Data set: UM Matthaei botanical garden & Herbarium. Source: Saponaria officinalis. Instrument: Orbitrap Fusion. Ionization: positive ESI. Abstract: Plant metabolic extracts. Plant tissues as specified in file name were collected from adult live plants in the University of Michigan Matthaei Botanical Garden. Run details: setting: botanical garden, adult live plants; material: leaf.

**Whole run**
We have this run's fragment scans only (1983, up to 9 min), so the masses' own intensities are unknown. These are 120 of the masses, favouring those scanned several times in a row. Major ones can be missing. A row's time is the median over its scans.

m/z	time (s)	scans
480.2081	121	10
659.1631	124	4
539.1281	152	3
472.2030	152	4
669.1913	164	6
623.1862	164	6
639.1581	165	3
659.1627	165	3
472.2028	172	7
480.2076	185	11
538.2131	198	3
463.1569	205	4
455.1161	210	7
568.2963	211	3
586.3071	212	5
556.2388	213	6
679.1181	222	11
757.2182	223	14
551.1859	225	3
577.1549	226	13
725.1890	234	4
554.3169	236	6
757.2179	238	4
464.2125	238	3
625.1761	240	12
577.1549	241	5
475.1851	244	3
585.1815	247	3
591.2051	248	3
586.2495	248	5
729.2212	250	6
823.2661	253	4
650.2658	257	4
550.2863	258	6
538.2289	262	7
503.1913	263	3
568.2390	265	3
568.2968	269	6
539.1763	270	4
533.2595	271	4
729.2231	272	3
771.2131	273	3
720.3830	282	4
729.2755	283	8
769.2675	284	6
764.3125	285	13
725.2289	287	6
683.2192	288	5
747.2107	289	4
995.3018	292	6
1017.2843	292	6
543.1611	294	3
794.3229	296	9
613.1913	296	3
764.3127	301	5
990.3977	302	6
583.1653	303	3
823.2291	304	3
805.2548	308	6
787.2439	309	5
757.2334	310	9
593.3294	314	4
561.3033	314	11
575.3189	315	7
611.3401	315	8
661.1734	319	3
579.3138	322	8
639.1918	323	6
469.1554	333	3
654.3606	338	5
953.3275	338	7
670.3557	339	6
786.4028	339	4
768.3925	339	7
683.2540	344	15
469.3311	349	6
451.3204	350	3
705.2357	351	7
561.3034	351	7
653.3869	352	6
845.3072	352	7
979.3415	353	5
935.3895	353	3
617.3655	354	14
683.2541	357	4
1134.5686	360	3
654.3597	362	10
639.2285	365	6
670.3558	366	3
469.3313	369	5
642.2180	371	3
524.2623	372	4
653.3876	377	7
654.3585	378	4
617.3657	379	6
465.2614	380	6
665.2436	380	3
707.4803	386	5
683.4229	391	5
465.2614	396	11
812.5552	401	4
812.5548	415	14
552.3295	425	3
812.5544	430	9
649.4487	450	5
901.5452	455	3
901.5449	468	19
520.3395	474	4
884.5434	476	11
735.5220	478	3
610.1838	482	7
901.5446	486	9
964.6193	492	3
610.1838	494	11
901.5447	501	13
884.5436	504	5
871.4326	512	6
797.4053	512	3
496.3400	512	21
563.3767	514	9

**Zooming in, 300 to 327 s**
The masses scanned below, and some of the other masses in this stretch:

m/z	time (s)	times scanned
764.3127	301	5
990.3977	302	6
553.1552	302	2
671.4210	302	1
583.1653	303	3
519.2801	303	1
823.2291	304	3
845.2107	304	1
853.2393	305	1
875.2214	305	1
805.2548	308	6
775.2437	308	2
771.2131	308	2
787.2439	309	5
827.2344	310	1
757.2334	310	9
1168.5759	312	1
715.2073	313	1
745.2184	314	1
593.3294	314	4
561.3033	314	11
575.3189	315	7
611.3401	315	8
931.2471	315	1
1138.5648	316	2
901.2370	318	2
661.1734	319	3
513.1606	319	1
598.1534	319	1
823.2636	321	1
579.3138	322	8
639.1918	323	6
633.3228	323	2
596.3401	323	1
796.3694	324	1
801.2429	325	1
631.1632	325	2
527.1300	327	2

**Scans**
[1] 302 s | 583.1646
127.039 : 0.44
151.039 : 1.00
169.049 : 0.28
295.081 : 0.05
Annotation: Best ion formula, uncertain: C26H31O15+.
Annotated peaks:
  151.039 C8H7O3+
  169.049 C8H9O4+
  295.081 C14H15O7+

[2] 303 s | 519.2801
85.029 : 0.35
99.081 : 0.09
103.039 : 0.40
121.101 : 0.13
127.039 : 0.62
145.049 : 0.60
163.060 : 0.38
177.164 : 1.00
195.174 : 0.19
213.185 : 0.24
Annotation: Ion C25H43O11+, likely [M+H]+ of C25H42O11; structure open.
Annotated peaks:
  85.029 C4H5O2+
  99.081 C6H11O+
  103.039 C4H7O3+
  121.101 C9H13+
  145.049 C6H9O4+
  163.060 C6H11O5+
  177.164 C13H21+
  195.174 C13H23O+
  213.185 C13H25O2+

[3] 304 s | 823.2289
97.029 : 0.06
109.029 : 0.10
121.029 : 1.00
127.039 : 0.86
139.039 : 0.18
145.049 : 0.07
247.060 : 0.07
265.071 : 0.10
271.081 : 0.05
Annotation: Fragments with one fitting formula: 145.049 C6H9O4+, 139.039 C7H7O3+, 109.029 C6H5O2+, 97.029 C5H5O2+.

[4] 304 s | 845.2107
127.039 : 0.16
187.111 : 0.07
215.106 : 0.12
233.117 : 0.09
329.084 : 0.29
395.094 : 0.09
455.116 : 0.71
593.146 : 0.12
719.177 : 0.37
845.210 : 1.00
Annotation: Unassigned.

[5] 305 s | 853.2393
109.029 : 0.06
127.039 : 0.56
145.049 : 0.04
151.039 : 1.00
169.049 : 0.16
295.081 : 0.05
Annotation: Best ion formula, uncertain: C38H45O22+.
Annotated peaks:
  109.029 C6H5O2+
  145.049 C6H9O4+
  151.039 C8H7O3+
  169.049 C8H9O4+
  295.081 C14H15O7+

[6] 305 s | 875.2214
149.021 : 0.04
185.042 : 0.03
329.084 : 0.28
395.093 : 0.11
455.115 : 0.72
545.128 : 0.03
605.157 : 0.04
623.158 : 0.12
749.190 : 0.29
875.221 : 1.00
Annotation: Ion C38H44NaO22+, likely [M+Na]+ of C38H44O22; structure open.
Annotated peaks:
  149.021 C6H6NaO3+
  185.042 C6H10NaO5+
  329.084 C12H18NaO9+
  455.115 C18H24NaO12+
  605.157 C21H33O20+
  623.158 C26H32NaO16+
  749.190 C32H38NaO19+
  875.221 C38H44NaO22+ precursor

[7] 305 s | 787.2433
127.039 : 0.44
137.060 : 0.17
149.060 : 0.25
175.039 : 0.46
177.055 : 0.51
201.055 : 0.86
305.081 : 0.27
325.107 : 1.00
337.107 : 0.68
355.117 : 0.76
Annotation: Best ion formula, uncertain: C38H43O18+. Another ion of the same compound would help confirm this.
Annotated peaks:
  137.060 C8H9O2+
  149.060 C9H9O2+
  175.039 C10H7O3+
  177.055 C10H9O3+
  201.055 C12H9O3+
  305.081 C19H13O4+
  325.107 C19H17O5+
  337.107 C20H17O5+
  355.117 C20H19O6+

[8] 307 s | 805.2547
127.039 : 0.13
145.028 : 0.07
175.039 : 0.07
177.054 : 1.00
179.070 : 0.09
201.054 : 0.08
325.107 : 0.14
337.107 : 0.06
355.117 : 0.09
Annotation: Best ion formula, uncertain: C38H45O19+.
Annotated peaks:
  145.028 C9H5O2+
  175.039 C10H7O3+
  177.054 C10H9O3+
  179.070 C10H11O3+
  201.054 C12H9O3+
  325.107 C19H17O5+
  337.107 C20H17O5+
  355.117 C20H19O6+

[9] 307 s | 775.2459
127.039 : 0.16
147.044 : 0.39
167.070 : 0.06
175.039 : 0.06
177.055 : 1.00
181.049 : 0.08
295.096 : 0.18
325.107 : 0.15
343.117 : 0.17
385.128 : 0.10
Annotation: Fragments with one fitting formula: 167.070 C9H11O3+.

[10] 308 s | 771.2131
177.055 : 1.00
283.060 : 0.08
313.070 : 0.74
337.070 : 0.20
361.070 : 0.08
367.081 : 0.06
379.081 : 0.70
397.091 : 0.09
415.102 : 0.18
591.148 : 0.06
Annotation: The ion is C37H39O18+.
Annotated peaks:
  177.055 C10H9O3+
  283.060 C16H11O5+
  313.070 C17H13O6+
  337.070 C19H13O6+
  361.070 C21H13O6+
  367.081 C20H15O7+
  379.081 C21H15O7+
  397.091 C21H17O8+
  415.102 C21H19O9+
  591.148 C31H27O12+

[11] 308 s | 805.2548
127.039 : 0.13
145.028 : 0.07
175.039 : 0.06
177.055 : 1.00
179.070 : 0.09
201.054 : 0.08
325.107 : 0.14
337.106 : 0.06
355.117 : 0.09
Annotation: Best ion formula, uncertain: C38H45O19+.
Annotated peaks:
  145.028 C9H5O2+
  175.039 C10H7O3+
  177.055 C10H9O3+
  179.070 C10H11O3+
  201.054 C12H9O3+
  325.107 C19H17O5+
  337.106 C20H17O5+
  355.117 C20H19O6+

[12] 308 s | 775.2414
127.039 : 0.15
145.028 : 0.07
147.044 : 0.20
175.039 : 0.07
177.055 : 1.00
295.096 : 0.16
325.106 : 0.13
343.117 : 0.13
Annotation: Best ion formula, uncertain: C35H44NaO18+. Another ion of the same compound would help confirm this.
Annotated peaks:
  145.028 C9H5O2+
  147.044 C9H7O2+
  175.039 C10H7O3+
  177.055 C10H9O3+
  295.096 C18H15O4+
  325.106 C19H17O5+
  343.117 C19H19O6+

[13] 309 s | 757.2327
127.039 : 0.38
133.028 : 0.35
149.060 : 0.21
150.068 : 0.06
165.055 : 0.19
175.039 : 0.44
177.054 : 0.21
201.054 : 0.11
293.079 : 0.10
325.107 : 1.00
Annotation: Ranked ion formulas (unconfirmed): C37H41O17+ 0.64; C30H46O20P+ 0.09; C35H42NaO17+ 0.09. Top candidate: [M+H]+ of C37H40O17. Assuming C37H41O17+: peaks explained: 325.107 C19H17O5+, 201.054 C12H9O3+, 177.054 C10H9O3+, 175.039 C10H7O3+, 165.055 C9H9O3+, 149.060 C9H9O2+, 133.028 C8H5O2+.

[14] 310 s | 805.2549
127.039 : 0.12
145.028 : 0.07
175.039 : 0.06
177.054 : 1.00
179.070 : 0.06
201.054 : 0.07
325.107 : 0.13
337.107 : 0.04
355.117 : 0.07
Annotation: Best ion formula, uncertain: C38H45O19+.
Annotated peaks:
  145.028 C9H5O2+
  175.039 C10H7O3+
  177.054 C10H9O3+
  179.070 C10H11O3+
  201.054 C12H9O3+
  325.107 C19H17O5+
  337.107 C20H17O5+
  355.117 C20H19O6+

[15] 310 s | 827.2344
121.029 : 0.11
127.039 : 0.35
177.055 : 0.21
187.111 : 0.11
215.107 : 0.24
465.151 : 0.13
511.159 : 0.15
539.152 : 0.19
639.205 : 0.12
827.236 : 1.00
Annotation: Best ion formula, uncertain: C38H44NaO19+. Another ion of the same compound would help confirm this.
Annotated peaks:
  121.029 C7H5O2+
  177.055 C10H9O3+
  187.111 C13H15O+
  215.107 C14H15O2+
  465.151 C24H26NaO8+
  539.152 C26H28NaO11+
  827.236 C38H44NaO19+ precursor

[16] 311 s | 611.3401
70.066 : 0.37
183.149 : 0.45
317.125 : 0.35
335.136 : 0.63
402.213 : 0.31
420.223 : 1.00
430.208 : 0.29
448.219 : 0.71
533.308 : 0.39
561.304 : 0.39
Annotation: Best ion formula, uncertain: C28H47N6O9+. Another ion of the same compound would help confirm this.
Annotated peaks:
  70.066 C4H8N+
  183.149 C10H19N2O+
  317.125 C15H17N4O4+
  430.208 C20H32NO9+
  448.219 C21H30N5O6+
  533.308 C26H41N6O6+ loss of C2H6O3
  561.304 C27H41N6O7+

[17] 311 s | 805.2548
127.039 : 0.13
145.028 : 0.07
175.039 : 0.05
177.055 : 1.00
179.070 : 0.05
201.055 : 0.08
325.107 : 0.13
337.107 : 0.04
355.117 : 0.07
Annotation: Best ion formula, uncertain: C38H45O19+.
Annotated peaks:
  145.028 C9H5O2+
  175.039 C10H7O3+
  177.055 C10H9O3+
  179.070 C10H11O3+
  201.055 C12H9O3+
  325.107 C19H17O5+
  337.107 C20H17O5+
  355.117 C20H19O6+

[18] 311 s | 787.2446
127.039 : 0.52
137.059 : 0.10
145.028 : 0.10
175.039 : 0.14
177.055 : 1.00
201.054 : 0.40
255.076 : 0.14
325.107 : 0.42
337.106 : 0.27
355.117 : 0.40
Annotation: No annotation.

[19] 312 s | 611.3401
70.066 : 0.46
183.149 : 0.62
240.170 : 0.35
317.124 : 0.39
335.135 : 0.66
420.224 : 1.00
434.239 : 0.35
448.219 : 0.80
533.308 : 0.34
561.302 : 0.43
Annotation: Best ion formula, uncertain: C28H47N6O9+. Another ion of the same compound would help confirm this.
Annotated peaks:
  70.066 C4H8N+
  183.149 C10H19N2O+
  240.170 C12H22N3O2+
  448.219 C21H30N5O6+
  533.308 C26H41N6O6+ loss of C2H6O3
  561.302 C27H41N6O7+

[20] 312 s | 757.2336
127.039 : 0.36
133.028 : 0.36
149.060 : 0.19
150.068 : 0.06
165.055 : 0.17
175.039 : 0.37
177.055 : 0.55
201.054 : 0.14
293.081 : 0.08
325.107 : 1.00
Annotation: Best ion formula, uncertain: C37H41O17+. Another ion of the same compound would help confirm this.
Annotated peaks:
  133.028 C8H5O2+
  149.060 C9H9O2+
  165.055 C9H9O3+
  175.039 C10H7O3+
  177.055 C10H9O3+
  201.054 C12H9O3+
  293.081 C18H13O4+
  325.107 C19H17O5+

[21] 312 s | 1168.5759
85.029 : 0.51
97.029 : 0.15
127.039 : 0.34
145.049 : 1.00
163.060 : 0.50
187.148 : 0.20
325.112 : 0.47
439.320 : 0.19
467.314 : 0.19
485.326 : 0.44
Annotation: Ion C54H90NO26+, likely [M+NH4]+ of C54H86O26; structure open. Likely class: Prenol lipids.
Annotated peaks:
  85.029 C4H5O2+
  97.029 C5H5O2+
  145.049 C6H9O4+
  163.060 C6H11O5+
  187.148 C14H19+
  325.112 C12H21O10+
  439.320 C29H43O3+
  467.314 C30H43O4+
  485.326 C30H45O5+

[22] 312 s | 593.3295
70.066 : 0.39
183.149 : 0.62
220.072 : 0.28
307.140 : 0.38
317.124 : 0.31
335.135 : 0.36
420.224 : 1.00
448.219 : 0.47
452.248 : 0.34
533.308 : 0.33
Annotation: Ion C28H45N6O8+, likely [M+H]+ of C28H44N6O8; structure open.
Annotated peaks:
  70.066 C4H8N+
  183.149 C10H19N2O+
  220.072 C10H10N3O3+
  335.135 C15H19N4O5+
  420.224 C20H30N5O5+
  448.219 C21H30N5O6+
  533.308 C26H41N6O6+ loss of C2H4O2

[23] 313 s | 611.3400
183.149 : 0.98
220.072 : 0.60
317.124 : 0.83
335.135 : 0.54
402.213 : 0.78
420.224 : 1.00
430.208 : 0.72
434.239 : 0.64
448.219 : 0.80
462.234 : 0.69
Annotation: Best ion formula, uncertain: C28H47N6O9+. Another ion of the same compound would help confirm this.
Annotated peaks:
  183.149 C10H19N2O+
  220.072 C10H10N3O3+
  430.208 C20H32NO9+
  448.219 C21H30N5O6+
  462.234 C22H32N5O6+

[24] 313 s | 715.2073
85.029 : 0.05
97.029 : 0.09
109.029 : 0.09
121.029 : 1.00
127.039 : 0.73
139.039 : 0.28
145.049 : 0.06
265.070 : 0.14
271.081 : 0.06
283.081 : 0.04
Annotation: Best ion formula, uncertain: C31H39O19+.
Annotated peaks:
  85.029 C4H5O2+
  97.029 C5H5O2+
  109.029 C6H5O2+
  121.029 C7H5O2+
  139.039 C7H7O3+
  145.049 C6H9O4+
  265.070 C13H13O6+
  271.081 C12H15O7+
  283.081 C13H15O7+

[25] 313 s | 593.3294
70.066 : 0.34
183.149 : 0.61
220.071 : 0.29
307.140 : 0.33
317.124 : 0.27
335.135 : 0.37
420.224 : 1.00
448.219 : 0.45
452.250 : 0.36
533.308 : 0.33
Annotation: Ion C28H45N6O8+, likely [M+H]+ of C28H44N6O8; structure open.
Annotated peaks:
  70.066 C4H8N+
  183.149 C10H19N2O+
  220.071 C10H10N3O3+
  335.135 C15H19N4O5+
  420.224 C20H30N5O5+
  448.219 C21H30N5O6+
  452.250 C21H34N5O6+
  533.308 C26H41N6O6+ loss of C2H4O2

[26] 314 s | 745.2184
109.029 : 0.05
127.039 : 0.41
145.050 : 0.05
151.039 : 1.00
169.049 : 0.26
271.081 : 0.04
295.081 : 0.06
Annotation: Best ion formula, uncertain: C32H41O20+.
Annotated peaks:
  109.029 C6H5O2+
  145.050 C6H9O4+
  151.039 C8H7O3+
  169.049 C8H9O4+
  271.081 C12H15O7+
  295.081 C14H15O7+

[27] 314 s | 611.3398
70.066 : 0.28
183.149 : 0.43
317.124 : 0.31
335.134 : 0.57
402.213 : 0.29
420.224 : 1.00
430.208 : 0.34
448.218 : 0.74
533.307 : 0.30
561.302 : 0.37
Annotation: Best ion formula, uncertain: C28H47N6O9+. Another ion of the same compound would help confirm this.
Annotated peaks:
  70.066 C4H8N+
  183.149 C10H19N2O+
  317.124 C15H17N4O4+
  430.208 C20H32NO9+
  448.218 C21H30N5O6+
  533.307 C26H41N6O6+ loss of C2H6O3
  561.302 C27H41N6O7+

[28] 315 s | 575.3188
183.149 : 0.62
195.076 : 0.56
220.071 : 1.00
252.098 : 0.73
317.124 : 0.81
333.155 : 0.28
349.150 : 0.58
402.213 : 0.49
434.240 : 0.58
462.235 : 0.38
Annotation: Comes out with scan 22, and together they fit one molecule, C28H44N6O8, as [M+H]+ there and [M+H-H2O]+ here. That would make the ion C28H43N6O7+.
Annotated peaks:
  183.149 C10H19N2O+
  195.076 C9H11N2O3+
  220.071 C10H10N3O3+
  252.098 C11H14N3O4+
  317.124 C15H17N4O4+
  333.155 C16H21N4O4+
  349.150 C16H21N4O5+
  402.213 C20H28N5O4+
  434.240 C21H32N5O5+
  462.235 C22H32N5O6+

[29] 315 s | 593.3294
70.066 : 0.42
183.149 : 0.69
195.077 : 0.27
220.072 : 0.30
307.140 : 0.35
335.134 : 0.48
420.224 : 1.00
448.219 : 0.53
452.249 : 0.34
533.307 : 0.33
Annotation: Ion C28H45N6O8+, likely [M+H]+ of C28H44N6O8; structure open.
Annotated peaks:
  70.066 C4H8N+
  183.149 C10H19N2O+
  195.077 C9H11N2O3+
  220.072 C10H10N3O3+
  335.134 C15H19N4O5+
  420.224 C20H30N5O5+
  448.219 C21H30N5O6+
  452.249 C21H34N5O6+
  533.307 C26H41N6O6+ loss of C2H4O2

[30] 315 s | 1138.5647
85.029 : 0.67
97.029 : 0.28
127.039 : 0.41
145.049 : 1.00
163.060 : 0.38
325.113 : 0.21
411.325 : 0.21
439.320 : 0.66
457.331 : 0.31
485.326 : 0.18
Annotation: [M+NH4]+ of C53H84O25. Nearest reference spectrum Saponarioside G, CC1(C)CCC2(C(=O)OC3OC(COC4OC(CO)C(O)C(O)C4O)C(O)C(OC4OC(CO)C(O)C(O)C4O)C3O)C(O)CC3(C)C(=CCC4C5(C)CCC(OC6OCC(O)C(O)C6O)C(C)(C(=O)O)C5CCC43C)C2C1; the fit is partial, so an isomer is as likely.
Annotated peaks:
  85.029 C4H5O2+
  97.029 C5H5O2+
  145.049 C6H9O4+
  163.060 C6H11O5+
  411.325 C28H43O2+
  439.320 C29H43O3+

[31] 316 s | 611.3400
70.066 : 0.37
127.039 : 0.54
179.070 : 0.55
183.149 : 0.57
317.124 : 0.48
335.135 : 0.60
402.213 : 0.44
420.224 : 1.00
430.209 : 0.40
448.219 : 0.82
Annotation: Best ion formula, uncertain: C28H47N6O9+. Another ion of the same compound would help confirm this.
Annotated peaks:
  70.066 C4H8N+
  179.070 C10H11O3+
  183.149 C10H19N2O+
  335.135 C15H19N4O5+
  430.209 C20H32NO9+
  448.219 C21H30N5O6+

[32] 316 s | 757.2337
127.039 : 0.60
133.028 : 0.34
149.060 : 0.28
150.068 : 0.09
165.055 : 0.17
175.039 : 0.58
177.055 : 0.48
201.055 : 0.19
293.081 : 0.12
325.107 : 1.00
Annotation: Best ion formula, uncertain: C37H41O17+. Another ion of the same compound would help confirm this.
Annotated peaks:
  133.028 C8H5O2+
  149.060 C9H9O2+
  165.055 C9H9O3+
  175.039 C10H7O3+
  177.055 C10H9O3+
  201.055 C12H9O3+
  293.081 C18H13O4+
  325.107 C19H17O5+

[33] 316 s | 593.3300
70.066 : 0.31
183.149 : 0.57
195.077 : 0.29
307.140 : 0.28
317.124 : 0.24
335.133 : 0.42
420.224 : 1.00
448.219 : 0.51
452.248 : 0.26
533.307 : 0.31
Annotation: Ion C28H45N6O8+, likely [M+H]+ of C28H44N6O8; structure open.
Annotated peaks:
  70.066 C4H8N+
  183.149 C10H19N2O+
  195.077 C9H11N2O3+
  335.133 C12H21N3O8+•
  420.224 C20H30N5O5+
  448.219 C21H30N5O6+
  533.307 C26H41N6O6+ loss of C2H4O2

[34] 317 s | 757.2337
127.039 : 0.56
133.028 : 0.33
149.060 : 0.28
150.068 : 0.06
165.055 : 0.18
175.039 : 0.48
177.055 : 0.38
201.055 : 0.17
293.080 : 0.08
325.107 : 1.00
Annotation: Best ion formula, uncertain: C37H41O17+. Another ion of the same compound would help confirm this.
Annotated peaks:
  133.028 C8H5O2+
  149.060 C9H9O2+
  165.055 C9H9O3+
  175.039 C10H7O3+
  177.055 C10H9O3+
  201.055 C12H9O3+
  293.080 C18H13O4+
  325.107 C19H17O5+

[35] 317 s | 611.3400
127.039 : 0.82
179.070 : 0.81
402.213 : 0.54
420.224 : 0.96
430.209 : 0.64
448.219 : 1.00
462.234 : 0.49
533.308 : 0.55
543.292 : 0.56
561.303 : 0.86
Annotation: Best ion formula, uncertain: C28H47N6O9+. Another ion of the same compound would help confirm this.
Annotated peaks:
  179.070 C10H11O3+
  430.209 C20H32NO9+
  448.219 C21H30N5O6+
  462.234 C22H32N5O6+
  533.308 C26H41N6O6+ loss of C2H6O3
  543.292 C27H39N6O6+
  561.303 C27H41N6O7+

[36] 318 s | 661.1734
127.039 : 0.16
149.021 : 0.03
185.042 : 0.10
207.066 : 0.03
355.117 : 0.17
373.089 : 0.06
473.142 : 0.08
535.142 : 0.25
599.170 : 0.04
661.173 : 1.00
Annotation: Ion C29H34NaO16+, likely [M+Na]+ of C29H34O16; structure open. Likely class: Saccharolipids.
Annotated peaks:
  149.021 C6H6NaO3+
  185.042 C6H10NaO5+
  207.066 C11H11O4+
  355.117 C20H19O6+
  373.089 C17H18NaO8+
  473.142 C22H26NaO10+
  535.142 C23H28NaO13+
  661.173 C29H34NaO16+ precursor

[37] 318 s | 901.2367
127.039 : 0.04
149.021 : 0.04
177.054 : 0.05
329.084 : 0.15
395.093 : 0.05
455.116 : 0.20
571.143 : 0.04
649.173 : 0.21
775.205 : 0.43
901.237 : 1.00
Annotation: Best ion formula, uncertain: C40H46NaO22+.
Annotated peaks:
  149.021 C6H6NaO3+
  177.054 C10H9O3+
  329.084 C12H18NaO9+
  455.116 C18H24NaO12+
  775.205 C34H40NaO19+
  901.237 C40H46NaO22+ precursor

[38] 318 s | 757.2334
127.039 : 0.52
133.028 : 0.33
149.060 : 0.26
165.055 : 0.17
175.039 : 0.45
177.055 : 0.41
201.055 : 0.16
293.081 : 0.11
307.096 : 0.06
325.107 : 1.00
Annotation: Best ion formula, uncertain: C37H41O17+. Another ion of the same compound would help confirm this.
Annotated peaks:
  133.028 C8H5O2+
  149.060 C9H9O2+
  165.055 C9H9O3+
  175.039 C10H7O3+
  177.055 C10H9O3+
  201.055 C12H9O3+
  293.081 C18H13O4+
  307.096 C19H15O4+
  325.107 C19H17O5+

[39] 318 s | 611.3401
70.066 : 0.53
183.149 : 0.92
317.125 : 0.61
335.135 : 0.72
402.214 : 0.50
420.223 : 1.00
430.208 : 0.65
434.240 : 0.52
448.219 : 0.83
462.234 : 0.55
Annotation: Best ion formula, uncertain: C28H47N6O9+. Another ion of the same compound would help confirm this.
Annotated peaks:
  70.066 C4H8N+
  183.149 C10H19N2O+
  317.125 C15H17N4O4+
  335.135 C15H19N4O5+
  402.214 C20H28N5O4+
  430.208 C20H32NO9+
  448.219 C21H30N5O6+
  462.234 C22H32N5O6+

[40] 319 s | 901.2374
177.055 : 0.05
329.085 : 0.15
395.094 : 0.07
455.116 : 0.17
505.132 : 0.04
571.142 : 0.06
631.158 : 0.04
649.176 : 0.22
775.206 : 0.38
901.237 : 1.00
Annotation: Best ion formula, uncertain: C40H46NaO22+.
Annotated peaks:
  177.055 C10H9O3+
  329.085 C12H18NaO9+
  395.094 C16H20NaO10+
  455.116 C18H24NaO12+
  505.132 C22H26NaO12+
  571.142 C26H28NaO13+
  901.237 C40H46NaO22+ precursor

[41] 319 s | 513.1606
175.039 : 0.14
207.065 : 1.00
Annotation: The ion is C23H29O13+.
Annotated peaks:
  175.039 C10H7O3+
  207.065 C11H11O4+

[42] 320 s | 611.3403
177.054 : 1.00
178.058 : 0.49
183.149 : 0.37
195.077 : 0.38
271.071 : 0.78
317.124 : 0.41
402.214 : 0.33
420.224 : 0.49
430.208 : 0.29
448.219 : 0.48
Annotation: Best ion formula, uncertain: C28H47N6O9+. Another ion of the same compound would help confirm this.
Annotated peaks:
  177.054 C10H9O3+
  183.149 C10H19N2O+
  195.077 C9H11N2O3+
  271.071 C14H11N2O4+
  317.124 C15H17N4O4+
  430.208 C20H32NO9+
  448.219 C21H30N5O6+

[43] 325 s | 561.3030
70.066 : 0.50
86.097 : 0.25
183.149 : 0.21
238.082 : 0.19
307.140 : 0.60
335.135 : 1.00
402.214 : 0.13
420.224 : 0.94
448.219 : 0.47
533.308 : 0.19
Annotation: Ion C27H41N6O7+, likely [M+H]+ of C27H40N6O7; structure open.
Annotated peaks:
  70.066 C4H8N+
  86.097 C5H12N+
  183.149 C10H19N2O+
  238.082 C10H12N3O4+
  307.140 C14H19N4O4+
  335.135 C15H19N4O5+
  402.214 C20H28N5O4+
  420.224 C20H30N5O5+
  448.219 C21H30N5O6+
  533.308 C26H41N6O6+ loss of CO

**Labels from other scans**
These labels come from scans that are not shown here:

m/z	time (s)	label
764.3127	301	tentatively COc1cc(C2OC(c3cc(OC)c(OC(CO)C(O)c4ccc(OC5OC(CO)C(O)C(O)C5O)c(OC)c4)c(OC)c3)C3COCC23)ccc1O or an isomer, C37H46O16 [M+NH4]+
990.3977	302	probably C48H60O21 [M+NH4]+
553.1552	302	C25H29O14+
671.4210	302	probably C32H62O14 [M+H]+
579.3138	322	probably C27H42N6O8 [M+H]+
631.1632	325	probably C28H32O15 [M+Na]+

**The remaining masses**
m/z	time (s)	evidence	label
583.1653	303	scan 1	tentatively C26H31O15+
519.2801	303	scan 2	probably C25H42O11 [M+H]+
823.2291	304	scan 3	unassigned
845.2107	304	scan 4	unassigned
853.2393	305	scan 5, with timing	probably [M+H]+ of the molecule that gives 875.2214 (C38H44O22)
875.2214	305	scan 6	probably C38H44O22 [M+Na]+
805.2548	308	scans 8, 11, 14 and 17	tentatively C38H45O19+
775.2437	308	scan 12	tentatively C35H44NaO18+
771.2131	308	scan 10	C37H39O18+
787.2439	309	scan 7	tentatively C38H43O18+
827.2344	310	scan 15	tentatively C38H44NaO19+
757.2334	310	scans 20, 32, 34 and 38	tentatively C37H41O17+
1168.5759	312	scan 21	probably C54H86O26 [M+NH4]+
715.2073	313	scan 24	tentatively C31H39O19+
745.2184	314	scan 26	tentatively C32H41O20+
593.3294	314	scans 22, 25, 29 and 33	probably C28H44N6O8 [M+H]+
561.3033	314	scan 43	probably C27H40N6O7 [M+H]+
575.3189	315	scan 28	probably C28H42N6O7 [M+H]+
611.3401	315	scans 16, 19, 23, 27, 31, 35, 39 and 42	tentatively C28H47N6O9+
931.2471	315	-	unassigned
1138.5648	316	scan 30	tentatively Saponarioside G or an isomer, C53H84O25 [M+NH4]+
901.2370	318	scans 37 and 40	tentatively C40H46NaO22+
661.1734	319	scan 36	probably C29H34O16 [M+Na]+
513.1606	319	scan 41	C23H29O13+
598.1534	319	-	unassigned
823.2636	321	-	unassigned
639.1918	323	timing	probably [M+H]+ of the molecule that gives 661.1734 (C29H34O16)
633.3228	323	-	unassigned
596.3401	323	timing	probably [M+NH4]+ of the molecule that gives 579.3138 (C27H42N6O8)
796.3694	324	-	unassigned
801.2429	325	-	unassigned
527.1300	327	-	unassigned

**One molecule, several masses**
- At 305 s, 2 masses probably come from one molecule, C38H44O22: 875.2214 [M+Na]+ and 853.2393 [M+H]+.
- At 319 s, 2 masses probably come from one molecule, C29H34O16: 661.1734 [M+Na]+ and 639.1918 [M+H]+.
- At 322 s, 2 masses probably come from one molecule, C27H42N6O8: 579.3138 [M+H]+ and 596.3401 [M+NH4]+.